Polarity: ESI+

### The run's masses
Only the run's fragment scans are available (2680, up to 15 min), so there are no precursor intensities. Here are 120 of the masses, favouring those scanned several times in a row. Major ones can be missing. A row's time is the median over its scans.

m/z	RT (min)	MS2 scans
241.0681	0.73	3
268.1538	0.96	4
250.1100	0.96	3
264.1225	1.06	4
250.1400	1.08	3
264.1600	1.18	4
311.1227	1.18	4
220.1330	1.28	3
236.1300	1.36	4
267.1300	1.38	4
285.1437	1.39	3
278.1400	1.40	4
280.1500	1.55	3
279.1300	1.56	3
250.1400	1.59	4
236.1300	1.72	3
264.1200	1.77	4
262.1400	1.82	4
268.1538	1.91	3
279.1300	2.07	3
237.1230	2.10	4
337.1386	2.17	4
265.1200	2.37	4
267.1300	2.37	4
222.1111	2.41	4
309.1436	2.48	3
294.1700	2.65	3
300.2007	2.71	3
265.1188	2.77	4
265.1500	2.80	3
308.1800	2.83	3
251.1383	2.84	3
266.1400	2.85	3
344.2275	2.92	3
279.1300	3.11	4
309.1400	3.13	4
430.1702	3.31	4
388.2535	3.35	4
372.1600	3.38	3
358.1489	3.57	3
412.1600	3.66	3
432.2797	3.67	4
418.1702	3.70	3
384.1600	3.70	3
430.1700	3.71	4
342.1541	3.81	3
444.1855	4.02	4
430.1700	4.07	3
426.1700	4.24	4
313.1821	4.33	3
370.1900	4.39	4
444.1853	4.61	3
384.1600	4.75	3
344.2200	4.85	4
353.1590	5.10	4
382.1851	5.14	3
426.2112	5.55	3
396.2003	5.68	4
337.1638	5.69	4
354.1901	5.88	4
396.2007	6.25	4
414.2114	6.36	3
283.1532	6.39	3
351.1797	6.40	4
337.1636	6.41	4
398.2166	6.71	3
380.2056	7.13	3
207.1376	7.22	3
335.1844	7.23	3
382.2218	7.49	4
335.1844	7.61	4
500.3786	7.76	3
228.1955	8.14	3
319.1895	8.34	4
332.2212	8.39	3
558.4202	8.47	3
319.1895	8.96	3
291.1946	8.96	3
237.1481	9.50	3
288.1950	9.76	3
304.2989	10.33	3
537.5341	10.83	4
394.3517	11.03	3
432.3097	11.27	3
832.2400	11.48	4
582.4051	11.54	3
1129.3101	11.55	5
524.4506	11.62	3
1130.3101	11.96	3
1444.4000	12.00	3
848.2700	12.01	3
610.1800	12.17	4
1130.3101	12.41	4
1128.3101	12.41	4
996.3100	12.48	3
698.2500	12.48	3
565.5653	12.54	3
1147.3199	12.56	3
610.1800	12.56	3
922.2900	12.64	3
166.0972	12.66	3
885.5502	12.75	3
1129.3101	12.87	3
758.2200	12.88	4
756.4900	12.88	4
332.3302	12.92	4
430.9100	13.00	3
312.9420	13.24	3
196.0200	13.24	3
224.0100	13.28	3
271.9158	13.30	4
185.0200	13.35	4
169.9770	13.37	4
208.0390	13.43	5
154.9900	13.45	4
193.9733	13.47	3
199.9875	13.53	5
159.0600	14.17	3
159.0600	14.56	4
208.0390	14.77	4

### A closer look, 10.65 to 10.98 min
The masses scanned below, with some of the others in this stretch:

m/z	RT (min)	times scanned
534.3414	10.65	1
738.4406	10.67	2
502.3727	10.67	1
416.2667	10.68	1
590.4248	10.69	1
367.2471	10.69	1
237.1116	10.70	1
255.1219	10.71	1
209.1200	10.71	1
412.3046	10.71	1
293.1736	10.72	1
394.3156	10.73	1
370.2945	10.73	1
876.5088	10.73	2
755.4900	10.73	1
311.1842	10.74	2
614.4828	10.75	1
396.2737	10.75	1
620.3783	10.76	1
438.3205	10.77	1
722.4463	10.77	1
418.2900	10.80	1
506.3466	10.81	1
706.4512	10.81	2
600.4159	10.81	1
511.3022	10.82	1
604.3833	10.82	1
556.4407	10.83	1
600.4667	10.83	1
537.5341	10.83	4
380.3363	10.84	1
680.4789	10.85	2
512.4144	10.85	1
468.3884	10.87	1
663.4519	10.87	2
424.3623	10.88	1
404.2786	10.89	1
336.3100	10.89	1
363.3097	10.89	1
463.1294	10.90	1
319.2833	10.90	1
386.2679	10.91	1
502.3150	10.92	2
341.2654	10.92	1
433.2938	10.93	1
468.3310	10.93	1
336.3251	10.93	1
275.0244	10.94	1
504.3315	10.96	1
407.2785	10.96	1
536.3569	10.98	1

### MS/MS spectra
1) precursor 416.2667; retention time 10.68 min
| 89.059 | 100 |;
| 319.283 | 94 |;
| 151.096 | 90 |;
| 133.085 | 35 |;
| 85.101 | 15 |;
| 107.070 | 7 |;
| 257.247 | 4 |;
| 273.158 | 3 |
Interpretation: [M+NH4]+ of C18H38O7S; a weak lead is 2-[2-(2-dodecoxyethoxy)ethoxy]ethyl hydrogen sulfate, CCCCCCCCCCCCOCCOCCOCCOS(=O)(=O)O or something close to it. Likely class: Organic sulfuric acids and derivatives.
Peak formulas, by exact mass:
- 85.101: C6H13+
- 89.059: C4H9O2+
- 107.070: C4H11O3+
- 151.096: C6H15O4+
- 257.247: C16H33O2+
- 319.283: C18H39O4+ (loss of H3NO3S)

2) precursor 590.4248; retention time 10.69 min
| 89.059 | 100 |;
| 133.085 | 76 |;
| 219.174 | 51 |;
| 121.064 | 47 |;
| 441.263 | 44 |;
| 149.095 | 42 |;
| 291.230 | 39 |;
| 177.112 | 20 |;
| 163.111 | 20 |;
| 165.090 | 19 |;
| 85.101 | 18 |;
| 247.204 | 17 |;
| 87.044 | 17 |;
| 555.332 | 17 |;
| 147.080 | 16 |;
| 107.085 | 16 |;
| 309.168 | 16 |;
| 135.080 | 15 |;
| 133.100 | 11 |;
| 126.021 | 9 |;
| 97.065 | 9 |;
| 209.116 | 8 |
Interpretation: [M+NH4]+ of C31H56O9; a weak lead is CCCCCCCCCc1ccc(OCCOCCOCCOCCOCCOCCOCCOCCO)cc1 or something close to it.
Chance of each structure for C31H56O9 [M+NH4]+:
- CCCCCCCCCc1ccc(OCCOCCOCCOCCOCCOCCOCCOCCO)cc1 24%
- CCCCCCC(C)(C)c1ccc(OCCOCCOCCOCCOCCOCCOCCOCCO)cc1 8%
- CCCCCCCCCc1ccccc1OCCOCCOCCOCCOCCOCCOCCOCCO 8%
- something else 60%
Peak formulas, by exact mass:
- 85.101: C6H13+
- 87.044: C4H7O2+
- 97.065: C6H9O+
- 107.085: C8H11+
- 121.064: C8H9O+
- 135.080: C9H11O+
- 147.080: C10H11O+
- 149.095: C10H13O+
- 163.111: C11H15O+
- 165.090: C10H13O2+
- 209.116: C12H17O3+
- 219.174: C15H23O+
- 247.204: C17H27O+
- 291.230: C19H31O2+
- 309.168: C17H25O5+

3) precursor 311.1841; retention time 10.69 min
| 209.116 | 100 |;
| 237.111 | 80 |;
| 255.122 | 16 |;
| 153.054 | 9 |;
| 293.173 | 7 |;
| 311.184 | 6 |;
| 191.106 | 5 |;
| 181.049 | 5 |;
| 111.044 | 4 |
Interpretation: Ion formula probably C17H27O5+.
Peak formulas, by exact mass:
- 111.044: C6H7O2+
- 153.054: C8H9O3+ (loss of C9H18O2)
- 181.049: C9H9O4+ (loss of C8H18O)
- 191.106: C12H15O2+ (loss of C5H12O3)
- 209.116: C12H17O3+ (loss of C5H10O2)
- 237.111: C13H17O4+ (loss of C4H10O)
- 255.122: C13H19O5+ (loss of C4H8)
- 293.173: C17H25O4+ (loss of H2O)
- 311.184: C17H27O5+ (precursor)

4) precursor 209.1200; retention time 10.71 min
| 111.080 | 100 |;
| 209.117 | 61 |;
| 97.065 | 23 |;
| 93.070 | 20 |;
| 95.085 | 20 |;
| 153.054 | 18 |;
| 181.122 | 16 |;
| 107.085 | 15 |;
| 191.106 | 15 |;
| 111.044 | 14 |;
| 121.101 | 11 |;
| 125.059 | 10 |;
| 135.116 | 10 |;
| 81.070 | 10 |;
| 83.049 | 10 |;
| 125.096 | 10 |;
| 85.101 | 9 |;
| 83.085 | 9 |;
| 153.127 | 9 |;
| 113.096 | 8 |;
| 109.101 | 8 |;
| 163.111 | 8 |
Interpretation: Small ions: 85.101 C6H13+. Tentative formulas, best first: C9H21O3S+ 0.48.

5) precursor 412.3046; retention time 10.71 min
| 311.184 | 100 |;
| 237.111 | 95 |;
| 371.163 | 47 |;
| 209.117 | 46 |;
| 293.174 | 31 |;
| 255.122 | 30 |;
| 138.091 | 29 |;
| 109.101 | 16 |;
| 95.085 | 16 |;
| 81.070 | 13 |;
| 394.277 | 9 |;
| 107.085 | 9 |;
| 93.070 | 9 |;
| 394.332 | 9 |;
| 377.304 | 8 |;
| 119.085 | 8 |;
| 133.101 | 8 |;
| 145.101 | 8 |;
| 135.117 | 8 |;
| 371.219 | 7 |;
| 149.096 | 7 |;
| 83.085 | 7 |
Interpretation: Ion formula probably C23H42NO5+.
Peak formulas, by exact mass:
- 81.070: C6H9+
- 83.085: C6H11+
- 93.070: C7H9+
- 95.085: C7H11+
- 107.085: C8H11+
- 109.101: C8H13+
- 119.085: C9H11+
- 135.117: C10H15+
- 149.096: C10H13O+
- 209.117: C12H17O3+
- 255.122: C13H19O5+ (loss of C10H23N)
- 311.184: C17H27O5+ (loss of C6H15N)

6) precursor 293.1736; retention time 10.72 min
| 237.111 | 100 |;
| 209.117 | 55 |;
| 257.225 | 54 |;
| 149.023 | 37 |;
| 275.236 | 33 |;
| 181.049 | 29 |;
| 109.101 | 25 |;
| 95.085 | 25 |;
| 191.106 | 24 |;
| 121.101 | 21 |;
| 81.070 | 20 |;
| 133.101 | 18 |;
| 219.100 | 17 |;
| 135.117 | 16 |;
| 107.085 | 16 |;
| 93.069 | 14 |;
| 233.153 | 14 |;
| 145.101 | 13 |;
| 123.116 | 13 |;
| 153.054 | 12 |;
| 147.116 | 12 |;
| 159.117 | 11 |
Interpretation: C17H25O4+; most likely C17H24O4 as [M+H]+. No structure assigned.
Peak formulas, by exact mass:
- 81.070: C6H9+
- 93.069: C7H9+
- 95.085: C7H11+ (loss of C10H14O4)
- 107.085: C8H11+ (loss of C9H14O4)
- 109.101: C8H13+ (loss of C9H12O4)
- 123.116: C9H15+ (loss of C8H10O4)
- 135.117: C10H15+ (loss of C7H10O4)
- 147.116: C11H15+ (loss of C6H10O4)
- 149.023: C8H5O3+ (loss of C9H20O)
- 153.054: C8H9O3+ (loss of C9H16O)
- 159.117: C12H15+ (loss of C5H10O4)
- 181.049: C9H9O4+ (loss of C8H16)
- 191.106: C12H15O2+ (loss of C5H10O2)
- 209.117: C12H17O3+ (loss of C5H8O)
- 219.100: C13H15O3+ (loss of C4H10O)
- 233.153: C15H21O2+ (loss of C2H4O2)
- 237.111: C13H17O4+ (loss of C4H8)

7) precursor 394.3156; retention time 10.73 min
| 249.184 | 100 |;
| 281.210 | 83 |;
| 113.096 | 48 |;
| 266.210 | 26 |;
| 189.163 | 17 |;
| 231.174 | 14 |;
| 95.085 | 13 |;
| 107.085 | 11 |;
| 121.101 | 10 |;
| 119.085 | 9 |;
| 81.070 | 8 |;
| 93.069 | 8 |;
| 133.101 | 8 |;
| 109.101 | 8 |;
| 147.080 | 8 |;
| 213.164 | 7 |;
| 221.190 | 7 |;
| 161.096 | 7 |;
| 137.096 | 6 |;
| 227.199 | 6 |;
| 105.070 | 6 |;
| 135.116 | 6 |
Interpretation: C20H44NO6+; most likely C20H40O6 as [M+NH4]+. No structure assigned. This scan alone may not settle the call.
Chance of each structure for C20H40O6 [M+NH4]+:
- 2-[2-[2-(2-hydroxyethoxy)ethoxy]ethoxy]ethyl dodecanoate, CCCCCCCCCCCC(=O)OCCOCCOCCOCCO 19%
- something else 81%
Peak formulas, by exact mass:
- 81.070: C6H9+
- 93.069: C7H9+
- 95.085: C7H11+
- 105.070: C8H9+
- 107.085: C8H11+
- 109.101: C8H13+
- 113.096: C7H13O+
- 119.085: C9H11+
- 135.116: C10H15+
- 137.096: C9H13O+
- 147.080: C10H11O+
- 161.096: C11H13O+
- 189.163: C14H21+
- 213.164: C16H21+
- 281.210: C17H29O3+

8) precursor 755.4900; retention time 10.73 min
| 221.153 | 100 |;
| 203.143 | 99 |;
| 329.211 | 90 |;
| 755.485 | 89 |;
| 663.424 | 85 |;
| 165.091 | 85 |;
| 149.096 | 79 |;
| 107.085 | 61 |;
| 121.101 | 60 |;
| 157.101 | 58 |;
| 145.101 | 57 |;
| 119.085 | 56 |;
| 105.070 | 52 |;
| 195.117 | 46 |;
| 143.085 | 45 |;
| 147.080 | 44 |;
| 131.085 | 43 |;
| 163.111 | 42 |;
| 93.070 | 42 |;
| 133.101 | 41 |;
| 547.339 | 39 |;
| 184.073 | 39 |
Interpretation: Small ions: 163.111 C11H15O+, 157.101 C12H13+, 149.096 C10H13O+, 143.085 C11H11+, 131.085 C10H11+, 119.085 C9H11+, 107.085 C8H11+, 105.070 C8H9+, 93.070 C7H9+.

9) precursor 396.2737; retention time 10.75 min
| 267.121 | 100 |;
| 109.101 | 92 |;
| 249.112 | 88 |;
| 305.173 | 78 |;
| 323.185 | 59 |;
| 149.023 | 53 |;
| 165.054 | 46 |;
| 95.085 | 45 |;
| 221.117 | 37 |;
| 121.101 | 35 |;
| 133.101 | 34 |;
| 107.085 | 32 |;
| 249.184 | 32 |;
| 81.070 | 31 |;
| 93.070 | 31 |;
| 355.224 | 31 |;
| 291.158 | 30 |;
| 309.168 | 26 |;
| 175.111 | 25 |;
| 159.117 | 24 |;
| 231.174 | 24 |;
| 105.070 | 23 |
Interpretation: C22H38NO5+; most likely C22H34O5 as [M+NH4]+. No structure assigned.
Peak formulas, by exact mass:
- 81.070: C6H9+
- 93.070: C7H9+
- 95.085: C7H11+
- 105.070: C8H9+
- 107.085: C8H11+
- 109.101: C8H13+
- 149.023: C8H5O3+
- 159.117: C12H15+
- 165.054: C9H9O3+
- 175.111: C12H15O+
- 221.117: C13H17O3+ (loss of C9H21NO2)
- 231.174: C16H23O+ (loss of C6H15NO4)
- 249.184: C16H25O2+ (loss of C6H13NO3)
- 267.121: C14H19O5+ (loss of C8H19N)
- 309.168: C17H25O5+ (loss of C5H13N)
- 323.185: C18H27O5+ (loss of C4H11N)

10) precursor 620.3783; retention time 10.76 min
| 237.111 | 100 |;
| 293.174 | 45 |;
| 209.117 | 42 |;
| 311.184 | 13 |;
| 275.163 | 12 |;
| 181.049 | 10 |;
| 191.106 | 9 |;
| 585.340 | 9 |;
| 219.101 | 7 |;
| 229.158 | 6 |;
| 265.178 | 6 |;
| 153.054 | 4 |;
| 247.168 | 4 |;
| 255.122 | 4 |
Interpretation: Ion formula probably C34H54NO9+.
Peak formulas, by exact mass:
- 153.054: C8H9O3+
- 181.049: C9H9O4+
- 191.106: C12H15O2+
- 209.117: C12H17O3+
- 219.101: C13H15O3+
- 229.158: C16H21O+
- 237.111: C13H17O4+
- 265.178: C16H25O3+
- 275.163: C17H23O3+
- 293.174: C17H25O4+
- 311.184: C17H27O5+
- 585.340: C34H49O8+ (loss of H2O + NH3)

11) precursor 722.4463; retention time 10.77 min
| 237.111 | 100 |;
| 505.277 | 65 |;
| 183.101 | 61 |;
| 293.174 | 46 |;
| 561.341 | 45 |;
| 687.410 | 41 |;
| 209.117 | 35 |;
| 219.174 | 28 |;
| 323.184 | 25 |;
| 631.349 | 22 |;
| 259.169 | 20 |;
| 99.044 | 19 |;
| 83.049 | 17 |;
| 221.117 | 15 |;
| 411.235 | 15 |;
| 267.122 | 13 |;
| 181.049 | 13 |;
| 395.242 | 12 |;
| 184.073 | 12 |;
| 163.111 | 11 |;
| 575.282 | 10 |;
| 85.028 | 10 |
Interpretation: C39H64NO11+; most likely C39H60O11 as [M+NH4]+. No structure assigned.
Peak formulas, by exact mass:
- 83.049: C5H7O+
- 85.028: C4H5O2+
- 99.044: C5H7O2+
- 163.111: C11H15O+
- 181.049: C9H9O4+
- 183.101: C10H15O3+
- 209.117: C12H17O3+
- 219.174: C15H23O+
- 221.117: C13H17O3+
- 237.111: C13H17O4+
- 259.169: C17H23O2+
- 267.122: C14H19O5+
- 293.174: C17H25O4+
- 323.184: C18H27O5+
- 395.242: C22H35O6+
- 505.277: C28H41O8+
- 561.341: C32H49O8+ (loss of C7H15NO3)
- 687.410: C39H59O10+ (loss of H2O + NH3)

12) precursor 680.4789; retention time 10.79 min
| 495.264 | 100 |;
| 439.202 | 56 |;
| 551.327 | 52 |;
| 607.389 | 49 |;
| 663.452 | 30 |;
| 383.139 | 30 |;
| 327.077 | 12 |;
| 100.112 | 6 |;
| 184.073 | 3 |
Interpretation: [M+NH4]+ of C42H63O4P; best candidate, uncertain: Tris(2,4-di-tert-butylphenyl)phosphate, CC(C)(C)c1ccc(OP(=O)(Oc2ccc(C(C)(C)C)cc2C(C)(C)C)Oc2ccc(C(C)(C)C)cc2C(C)(C)C)c(C(C)(C)C)c1.
Chance of each structure for C42H63O4P [M+NH4]+:
- Tris(2,4-di-tert-butylphenyl)phosphate, CC(C)(C)c1ccc(OP(=O)(Oc2ccc(C(C)(C)C)cc2C(C)(C)C)Oc2ccc(C(C)(C)C)cc2C(C)(C)C)c(C(C)(C)C)c1 53%
- something else 47%
Peak formulas, by exact mass:
- 327.077: C18H16O4P+
- 383.139: C22H24O4P+
- 439.202: C26H32O4P+
- 495.264: C30H40O4P+ (loss of C12H27N)
- 551.327: C34H48O4P+ (loss of C8H19N)
- 607.389: C38H56O4P+ (loss of C4H11N)
- 663.452: C42H64O4P+ (loss of NH3)

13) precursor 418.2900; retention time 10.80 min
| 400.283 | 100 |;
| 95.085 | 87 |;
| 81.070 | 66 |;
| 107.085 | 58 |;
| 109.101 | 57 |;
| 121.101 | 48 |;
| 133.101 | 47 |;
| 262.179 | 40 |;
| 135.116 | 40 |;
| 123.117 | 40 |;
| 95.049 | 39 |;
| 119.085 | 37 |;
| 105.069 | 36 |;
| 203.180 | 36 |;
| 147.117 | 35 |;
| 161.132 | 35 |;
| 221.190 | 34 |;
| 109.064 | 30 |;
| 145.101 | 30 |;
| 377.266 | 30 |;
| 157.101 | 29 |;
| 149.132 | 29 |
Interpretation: Small ions: 161.132 C12H17+, 157.101 C12H13+, 149.132 C11H17+, 147.117 C11H15+, 135.116 C10H15+, 123.117 C9H15+, 119.085 C9H11+, 109.101 C8H13+, 109.064 C7H9O+, 107.085 C8H11+, 105.069 C8H9+, 95.085 C7H11+, 95.049 C6H7O+, 81.070 C6H9+.

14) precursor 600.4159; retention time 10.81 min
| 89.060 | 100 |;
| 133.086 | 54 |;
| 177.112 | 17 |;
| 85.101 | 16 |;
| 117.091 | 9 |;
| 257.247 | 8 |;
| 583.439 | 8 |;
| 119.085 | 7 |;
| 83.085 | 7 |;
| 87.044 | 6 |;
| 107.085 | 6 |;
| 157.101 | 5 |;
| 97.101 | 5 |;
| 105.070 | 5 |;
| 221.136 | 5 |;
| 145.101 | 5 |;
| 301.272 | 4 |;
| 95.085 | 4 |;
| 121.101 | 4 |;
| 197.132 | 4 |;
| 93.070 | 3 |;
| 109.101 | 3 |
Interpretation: Small ions: 157.101 C12H13+, 119.085 C9H11+, 117.091 C6H13O2+, 107.085 C8H11+, 89.060 C4H9O2+, 87.044 C4H7O2+, 85.101 C6H13+, 83.085 C6H11+.

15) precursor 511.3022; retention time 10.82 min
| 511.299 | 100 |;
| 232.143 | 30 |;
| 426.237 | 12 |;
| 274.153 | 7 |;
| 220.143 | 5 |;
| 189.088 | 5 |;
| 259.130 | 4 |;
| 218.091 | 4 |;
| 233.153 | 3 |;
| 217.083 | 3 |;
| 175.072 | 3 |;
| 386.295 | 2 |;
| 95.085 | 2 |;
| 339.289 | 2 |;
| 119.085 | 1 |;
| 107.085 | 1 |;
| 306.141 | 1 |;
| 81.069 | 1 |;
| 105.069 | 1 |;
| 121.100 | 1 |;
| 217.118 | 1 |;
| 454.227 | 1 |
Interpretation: C29H44NaO6+; most likely C29H44O6 as [M+Na]+. No structure assigned. Another ion of the same compound would help confirm this.
Peak formulas, by exact mass:
- 81.069: C6H9+
- 95.085: C7H11+
- 105.069: C8H9+
- 107.085: C8H11+
- 119.085: C9H11+
- 175.072: C9H12NaO2+
- 189.088: C10H14NaO2+
- 217.083: C11H14NaO3+
- 218.091: C11H15NaO3+•
- 233.153: C15H21O2+
- 259.130: C14H20NaO3+
- 274.153: C15H23NaO3+•
- 339.289: C21H39O3+ (loss of C8H5NaO3)
- 426.237: C24H35NaO5+•
- 511.299: C29H44NaO6+ (precursor)

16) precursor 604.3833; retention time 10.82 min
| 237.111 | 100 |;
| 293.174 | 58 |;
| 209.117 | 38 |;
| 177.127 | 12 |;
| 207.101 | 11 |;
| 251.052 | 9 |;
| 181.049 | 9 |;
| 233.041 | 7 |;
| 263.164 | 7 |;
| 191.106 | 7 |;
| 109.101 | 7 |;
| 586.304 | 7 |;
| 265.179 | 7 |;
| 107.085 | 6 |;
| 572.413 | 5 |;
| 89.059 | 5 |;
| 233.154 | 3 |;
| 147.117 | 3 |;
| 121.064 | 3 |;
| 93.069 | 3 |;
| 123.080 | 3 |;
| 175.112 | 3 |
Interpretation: Ion formula probably C34H54NO8+.
Peak formulas, by exact mass:
- 107.085: C8H11+
- 109.101: C8H13+
- 177.127: C12H17O+
- 181.049: C9H9O4+
- 191.106: C12H15O2+
- 207.101: C12H15O3+
- 209.117: C12H17O3+
- 237.111: C13H17O4+
- 263.164: C16H23O3+
- 265.179: C16H25O3+
- 293.174: C17H25O4+

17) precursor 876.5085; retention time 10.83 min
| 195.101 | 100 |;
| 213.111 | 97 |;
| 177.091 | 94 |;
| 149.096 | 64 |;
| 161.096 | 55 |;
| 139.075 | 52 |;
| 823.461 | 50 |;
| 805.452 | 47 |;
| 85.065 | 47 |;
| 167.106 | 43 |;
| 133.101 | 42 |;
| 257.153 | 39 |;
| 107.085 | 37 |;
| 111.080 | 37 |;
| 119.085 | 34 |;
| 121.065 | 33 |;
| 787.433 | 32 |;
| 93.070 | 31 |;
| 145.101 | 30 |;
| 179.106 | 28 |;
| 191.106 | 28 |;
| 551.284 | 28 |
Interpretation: [M+NH4]+ of C47H70O14; a weak lead is CC1=CC(C)CC2(C)CCC(O2)C23CCC(C)(CC(O2)C2OC(C)(CC2=O)C2OC4(CCCC(O4)C(C)C(=O)OC4CC(C5(O)OCCC(C)C5O)OC4C=C1)CCC2O)O3 or something close to it.
Peak formulas, by exact mass:
- 85.065: C5H9O+
- 93.070: C7H9+
- 107.085: C8H11+
- 111.080: C7H11O+
- 119.085: C9H11+
- 121.065: C8H9O+
- 139.075: C8H11O2+
- 149.096: C10H13O+
- 161.096: C11H13O+
- 167.106: C10H15O2+
- 177.091: C11H13O2+
- 179.106: C11H15O2+
- 191.106: C12H15O2+
- 195.101: C11H15O3+
- 213.111: C11H17O4+
- 257.153: C17H21O2+
- 551.284: C29H43O10+
- 805.452: C47H65O11+
- 823.461: C47H67O12+ (loss of 2 H2O + NH3)

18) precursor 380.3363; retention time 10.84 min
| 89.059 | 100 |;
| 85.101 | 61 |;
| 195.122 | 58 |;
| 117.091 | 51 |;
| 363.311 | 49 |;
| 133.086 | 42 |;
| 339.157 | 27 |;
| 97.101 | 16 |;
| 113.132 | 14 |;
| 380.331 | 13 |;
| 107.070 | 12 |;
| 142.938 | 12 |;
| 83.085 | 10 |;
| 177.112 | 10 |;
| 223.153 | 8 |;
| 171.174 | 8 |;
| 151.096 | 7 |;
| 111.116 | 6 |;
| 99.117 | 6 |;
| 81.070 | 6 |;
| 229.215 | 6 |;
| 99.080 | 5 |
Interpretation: Likely 3,6,9,12-Tetraoxatetracosan-1-ol, CCCCCCCCCCCCOCCOCCOCCOCCO or a close isomer (C20H42O5, [M+NH4]+). Likely class: Organooxygen compounds.
Chance of each structure for C20H42O5 [M+NH4]+:
- 3,6,9,12-Tetraoxatetracosan-1-ol, CCCCCCCCCCCCOCCOCCOCCOCCO 41%
- CCCCCCCCOCC(C)OCC(C)OCC(C)OCC(C)O 5%
- something else 54%
Peak formulas, by exact mass:
- 81.070: C6H9+
- 83.085: C6H11+
- 85.101: C6H13+
- 97.101: C7H13+
- 99.080: C6H11O+
- 99.117: C7H15+
- 107.070: C4H11O3+
- 111.116: C8H15+
- 113.132: C8H17+
- 117.091: C6H13O2+
- 151.096: C6H15O4+
- 171.174: C11H23O+
- 195.122: C8H19O5+ (loss of C12H27N)
- 223.153: C10H23O5+ (loss of C10H23N)
- 363.311: C20H43O5+ (loss of NH3)

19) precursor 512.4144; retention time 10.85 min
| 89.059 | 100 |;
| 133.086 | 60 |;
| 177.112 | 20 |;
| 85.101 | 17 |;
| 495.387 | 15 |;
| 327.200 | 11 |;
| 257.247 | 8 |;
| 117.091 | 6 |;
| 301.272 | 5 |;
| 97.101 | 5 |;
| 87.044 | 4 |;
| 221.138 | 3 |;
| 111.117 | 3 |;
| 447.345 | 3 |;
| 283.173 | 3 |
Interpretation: Likely Dodecylheptaglycol, CCCCCCCCCCCCOCCOCCOCCOCCOCCOCCOCCO or a close isomer (C26H54O8, [M+NH4]+).
Peak formulas, by exact mass:
- 85.101: C6H13+
- 87.044: C4H7O2+
- 89.059: C4H9O2+
- 97.101: C7H13+
- 117.091: C6H13O2+
- 177.112: C8H17O4+
- 257.247: C16H33O2+
- 327.200: C14H31O8+ (loss of C12H27N)
- 495.387: C26H55O8+ (loss of NH3)

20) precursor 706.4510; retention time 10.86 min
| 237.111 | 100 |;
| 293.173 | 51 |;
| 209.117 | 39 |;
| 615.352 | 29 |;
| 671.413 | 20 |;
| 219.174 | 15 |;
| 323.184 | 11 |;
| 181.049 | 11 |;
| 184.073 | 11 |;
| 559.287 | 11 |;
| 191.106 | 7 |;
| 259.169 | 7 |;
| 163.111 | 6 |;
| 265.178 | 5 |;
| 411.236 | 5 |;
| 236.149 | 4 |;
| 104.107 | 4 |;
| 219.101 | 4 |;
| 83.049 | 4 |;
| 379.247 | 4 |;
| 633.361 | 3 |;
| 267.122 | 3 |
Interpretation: Ion formula probably C39H64NO10+.
Peak formulas, by exact mass:
- 163.111: C11H15O+
- 181.049: C9H9O4+
- 191.106: C12H15O2+
- 209.117: C12H17O3+
- 219.174: C15H23O+
- 236.149: C10H22NO5+
- 237.111: C13H17O4+
- 259.169: C17H23O2+
- 265.178: C16H25O3+
- 293.173: C17H25O4+
- 323.184: C18H27O5+
- 411.236: C22H35O7+
- 671.413: C39H59O9+ (loss of H2O + NH3)

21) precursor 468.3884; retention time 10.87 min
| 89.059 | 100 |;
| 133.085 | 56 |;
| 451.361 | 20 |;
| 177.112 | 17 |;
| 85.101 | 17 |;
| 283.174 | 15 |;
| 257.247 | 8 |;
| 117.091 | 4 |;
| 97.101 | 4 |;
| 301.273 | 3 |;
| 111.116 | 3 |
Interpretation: C24H54NO7+; most likely C24H50O7 as [M+NH4]+. No structure assigned.
Chance of each structure for C24H50O7 [M+NH4]+:
- Hexaethylene glycol monododecyl ether, CCCCCCCCCCCCOCCOCCOCCOCCOCCOCCO 38%
- CCCCCCCCCCC(C)OCCOCCOCCOCCOCCOCCO (in silico) 5%
- something else 57%
Peak formulas, by exact mass:
- 85.101: C6H13+
- 257.247: C16H33O2+
- 283.174: C12H27O7+ (loss of C12H27N)
- 451.361: C24H51O7+ (loss of NH3)

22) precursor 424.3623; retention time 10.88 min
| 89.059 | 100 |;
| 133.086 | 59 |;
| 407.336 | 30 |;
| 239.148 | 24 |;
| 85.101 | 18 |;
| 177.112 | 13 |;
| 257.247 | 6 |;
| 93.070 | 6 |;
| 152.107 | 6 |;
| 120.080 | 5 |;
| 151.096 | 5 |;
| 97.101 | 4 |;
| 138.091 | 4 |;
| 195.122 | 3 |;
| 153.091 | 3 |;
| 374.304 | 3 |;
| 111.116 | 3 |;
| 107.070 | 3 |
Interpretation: Likely Laureth-5, CCCCCCCCCCCCOCCOCCOCCOCCOCCO or a close isomer (C22H46O6, [M+NH4]+).
Peak formulas, by exact mass:
- 85.101: C6H13+
- 93.070: C7H9+
- 151.096: C6H15O4+
- 152.107: C9H14NO+
- 239.148: C10H23O6+ (loss of C12H27N)
- 407.336: C22H47O6+ (loss of NH3)

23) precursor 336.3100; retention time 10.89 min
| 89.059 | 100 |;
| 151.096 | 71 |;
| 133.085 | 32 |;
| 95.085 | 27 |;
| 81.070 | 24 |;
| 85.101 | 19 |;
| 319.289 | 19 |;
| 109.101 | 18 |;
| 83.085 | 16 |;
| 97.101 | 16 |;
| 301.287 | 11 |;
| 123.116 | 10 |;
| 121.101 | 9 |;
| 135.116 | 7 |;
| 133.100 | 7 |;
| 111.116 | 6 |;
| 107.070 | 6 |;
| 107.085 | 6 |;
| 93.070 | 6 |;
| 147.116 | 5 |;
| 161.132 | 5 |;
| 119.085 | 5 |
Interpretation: Likely Triethylene Glycol Monododecyl Ether, CCCCCCCCCCCCOCCOCCOCCO or a close isomer (C18H38O4, [M+NH4]+).
Peak formulas, by exact mass:
- 81.070: C6H9+
- 83.085: C6H11+
- 85.101: C6H13+
- 93.070: C7H9+
- 95.085: C7H11+
- 97.101: C7H13+
- 107.070: C4H11O3+
- 107.085: C8H11+
- 109.101: C8H13+
- 111.116: C8H15+
- 119.085: C9H11+
- 123.116: C9H15+
- 135.116: C10H15+
- 147.116: C11H15+
- 151.096: C6H15O4+ (loss of C12H27N)
- 161.132: C12H17+

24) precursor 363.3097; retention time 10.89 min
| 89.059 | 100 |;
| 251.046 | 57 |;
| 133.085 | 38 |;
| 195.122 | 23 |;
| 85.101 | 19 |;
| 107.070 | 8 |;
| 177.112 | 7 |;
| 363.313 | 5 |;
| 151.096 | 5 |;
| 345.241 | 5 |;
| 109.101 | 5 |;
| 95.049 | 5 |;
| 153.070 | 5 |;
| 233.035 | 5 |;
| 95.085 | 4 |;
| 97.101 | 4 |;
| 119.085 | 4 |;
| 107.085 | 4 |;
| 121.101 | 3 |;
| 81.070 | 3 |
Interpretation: Appears at about the same time as scan 18, and together they fit one molecule, C20H42O5, as [M+NH4]+ there and [M+H]+ here. [M+H]+ of C20H42O5; a weak lead is 3,6,9,12-Tetraoxatetracosan-1-ol, CCCCCCCCCCCCOCCOCCOCCOCCO or something close to it. Likely class: Organooxygen compounds.
Peak formulas, by exact mass:
- 85.101: C6H13+
- 95.049: C6H7O+
- 95.085: C7H11+
- 107.070: C4H11O3+
- 109.101: C8H13+
- 151.096: C6H15O4+
- 195.122: C8H19O5+ (loss of C12H24)
- 363.313: C20H43O5+ (precursor)

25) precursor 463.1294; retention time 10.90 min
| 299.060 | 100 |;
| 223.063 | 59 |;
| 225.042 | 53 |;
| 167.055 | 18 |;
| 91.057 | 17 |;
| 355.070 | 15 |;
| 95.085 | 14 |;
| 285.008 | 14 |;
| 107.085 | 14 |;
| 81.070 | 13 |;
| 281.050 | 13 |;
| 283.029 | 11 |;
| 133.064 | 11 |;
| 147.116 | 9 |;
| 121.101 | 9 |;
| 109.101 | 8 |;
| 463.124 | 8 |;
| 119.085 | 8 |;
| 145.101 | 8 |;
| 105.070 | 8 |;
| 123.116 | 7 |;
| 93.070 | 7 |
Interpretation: Small ions: 147.116 C11H15+, 123.116 C9H15+, 119.085 C9H11+, 109.101 C8H13+, 107.085 C8H11+, 105.070 C8H9+, 95.085 C7H11+, 93.070 C7H9+, 81.070 C6H9+. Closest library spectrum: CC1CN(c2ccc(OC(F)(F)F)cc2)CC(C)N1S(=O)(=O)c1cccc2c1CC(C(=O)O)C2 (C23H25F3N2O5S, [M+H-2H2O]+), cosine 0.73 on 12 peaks; too weak to name it.

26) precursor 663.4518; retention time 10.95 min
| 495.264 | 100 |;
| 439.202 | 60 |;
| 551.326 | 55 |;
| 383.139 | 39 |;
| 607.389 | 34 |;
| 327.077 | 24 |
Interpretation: Elutes with scan 12, and the two masses fit one molecule, C42H63O4P, as [M+NH4]+ there and [M+H]+ here. Neutral formula C42H63O4P ([M+H]+); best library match Tris(2,4-di-tert-butylphenyl)phosphate, SMILES CC(C)(C)c1ccc(OP(=O)(Oc2ccc(C(C)(C)C)cc2C(C)(C)C)Oc2ccc(C(C)(C)C)cc2C(C)(C)C)c(C(C)(C)C)c1.
Peak formulas, by exact mass:
- 383.139: C22H24O4P+
- 439.202: C26H32O4P+
- 495.264: C30H40O4P+ (loss of C12H24)
- 551.326: C34H48O4P+ (loss of C8H16)
- 607.389: C38H56O4P+ (loss of C4H8)

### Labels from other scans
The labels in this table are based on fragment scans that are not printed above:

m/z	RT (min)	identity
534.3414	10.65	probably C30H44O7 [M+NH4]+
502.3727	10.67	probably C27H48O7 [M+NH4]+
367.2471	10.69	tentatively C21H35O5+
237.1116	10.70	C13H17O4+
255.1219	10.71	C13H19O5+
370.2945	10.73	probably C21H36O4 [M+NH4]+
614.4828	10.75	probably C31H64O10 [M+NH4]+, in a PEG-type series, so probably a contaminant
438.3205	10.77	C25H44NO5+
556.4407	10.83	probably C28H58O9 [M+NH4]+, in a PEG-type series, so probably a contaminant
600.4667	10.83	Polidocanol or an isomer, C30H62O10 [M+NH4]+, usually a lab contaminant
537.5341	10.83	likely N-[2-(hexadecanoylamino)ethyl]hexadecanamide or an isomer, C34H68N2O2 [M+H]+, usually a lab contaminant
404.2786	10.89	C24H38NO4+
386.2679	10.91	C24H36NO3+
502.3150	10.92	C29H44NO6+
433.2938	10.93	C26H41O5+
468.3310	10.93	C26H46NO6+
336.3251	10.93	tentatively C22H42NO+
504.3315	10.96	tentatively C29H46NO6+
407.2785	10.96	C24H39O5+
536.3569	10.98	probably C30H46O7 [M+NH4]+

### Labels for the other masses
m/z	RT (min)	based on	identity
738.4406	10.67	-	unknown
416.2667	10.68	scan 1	tentatively 2-[2-(2-dodecoxyethoxy)ethoxy]ethyl hydrogen sulfate or an isomer, C18H38O7S [M+NH4]+, usually a lab contaminant
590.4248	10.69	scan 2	tentatively CCCCCCCCCc1ccc(OCCOCCOCCOCCOCCOCCOCCOCCO)cc1 or an isomer, C31H56O9 [M+NH4]+, usually a lab contaminant
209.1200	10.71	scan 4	unknown
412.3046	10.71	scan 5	tentatively C23H42NO5+
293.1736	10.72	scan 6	probably C17H24O4 [M+H]+
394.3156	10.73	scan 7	probably C20H40O6 [M+NH4]+
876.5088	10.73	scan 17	tentatively CC1=CC(C)CC2(C)CCC(O2)C23CCC(C)(CC(O2)C2OC(C)(CC2=O)C2OC4(CCCC(O4)C(C)C(=O)OC4CC(C5(O)OCCC(C)C5O)OC4C=C1)CCC2O)O3 or an isomer, C47H70O14 [M+NH4]+
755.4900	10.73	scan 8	unknown
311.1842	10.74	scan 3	tentatively C17H27O5+
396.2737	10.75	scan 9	probably C22H34O5 [M+NH4]+
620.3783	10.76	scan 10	tentatively C34H54NO9+
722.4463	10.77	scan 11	probably C39H60O11 [M+NH4]+
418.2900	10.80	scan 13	unknown
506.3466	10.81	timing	probably [M+NH4]+ of the molecule that gives 511.3022 (C29H44O6)
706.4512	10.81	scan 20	tentatively C39H64NO10+
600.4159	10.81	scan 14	unknown
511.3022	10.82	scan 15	probably C29H44O6 [M+Na]+
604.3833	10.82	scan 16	tentatively C34H54NO8+
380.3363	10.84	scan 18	likely 3,6,9,12-Tetraoxatetracosan-1-ol or an isomer, C20H42O5 [M+NH4]+, usually a lab contaminant
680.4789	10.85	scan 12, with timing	probably [M+NH4]+ of the molecule that gives 663.4519 (putatively Tris(2,4-di-tert-butylphenyl)phosphate), usually a lab contaminant
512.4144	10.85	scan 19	likely Dodecylheptaglycol or an isomer, C26H54O8 [M+NH4]+, usually a lab contaminant
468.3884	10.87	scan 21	probably C24H50O7 [M+NH4]+, in a PEG-type series, so probably a contaminant
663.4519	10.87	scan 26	putatively Tris(2,4-di-tert-butylphenyl)phosphate, C42H63O4P [M+H]+, usually a lab contaminant
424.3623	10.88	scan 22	likely Laureth-5 or an isomer, C22H46O6 [M+NH4]+, usually a lab contaminant
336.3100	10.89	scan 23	likely Triethylene Glycol Monododecyl Ether or an isomer, C18H38O4 [M+NH4]+, usually a lab contaminant
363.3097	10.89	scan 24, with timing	probably [M+H]+ of the molecule that gives 380.3363 (likely 3,6,9,12-Tetraoxatetracosan-1-ol or an isomer), usually a lab contaminant
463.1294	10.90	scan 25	unknown
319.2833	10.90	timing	probably [M+H]+ of the molecule that gives 336.3100 (likely Triethylene Glycol Monododecyl Ether or an isomer), usually a lab contaminant
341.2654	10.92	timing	probably [M+Na]+ of the molecule that gives 336.3100 (likely Triethylene Glycol Monododecyl Ether or an isomer), usually a lab contaminant
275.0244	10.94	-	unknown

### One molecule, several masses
- At 10.82 min, 2 masses probably come from one molecule, C29H44O6: 511.3022 [M+Na]+ and 506.3466 [M+NH4]+.
- At 10.84 min, 2 masses probably come from one molecule, likely 3,6,9,12-Tetraoxatetracosan-1-ol or an isomer (C20H42O5), usually a lab contaminant: 380.3363 [M+NH4]+ and 363.3097 [M+H]+.
- At 10.87 min, 2 masses probably come from one molecule, putatively Tris(2,4-di-tert-butylphenyl)phosphate (C42H63O4P), usually a lab contaminant: 663.4519 [M+H]+ and 680.4789 [M+NH4]+.
- At 10.89 min, 3 masses probably come from one molecule, likely Triethylene Glycol Monododecyl Ether or an isomer (C18H38O4), usually a lab contaminant: 336.3100 [M+NH4]+, 319.2833 [M+H]+ and 341.2654 [M+Na]+.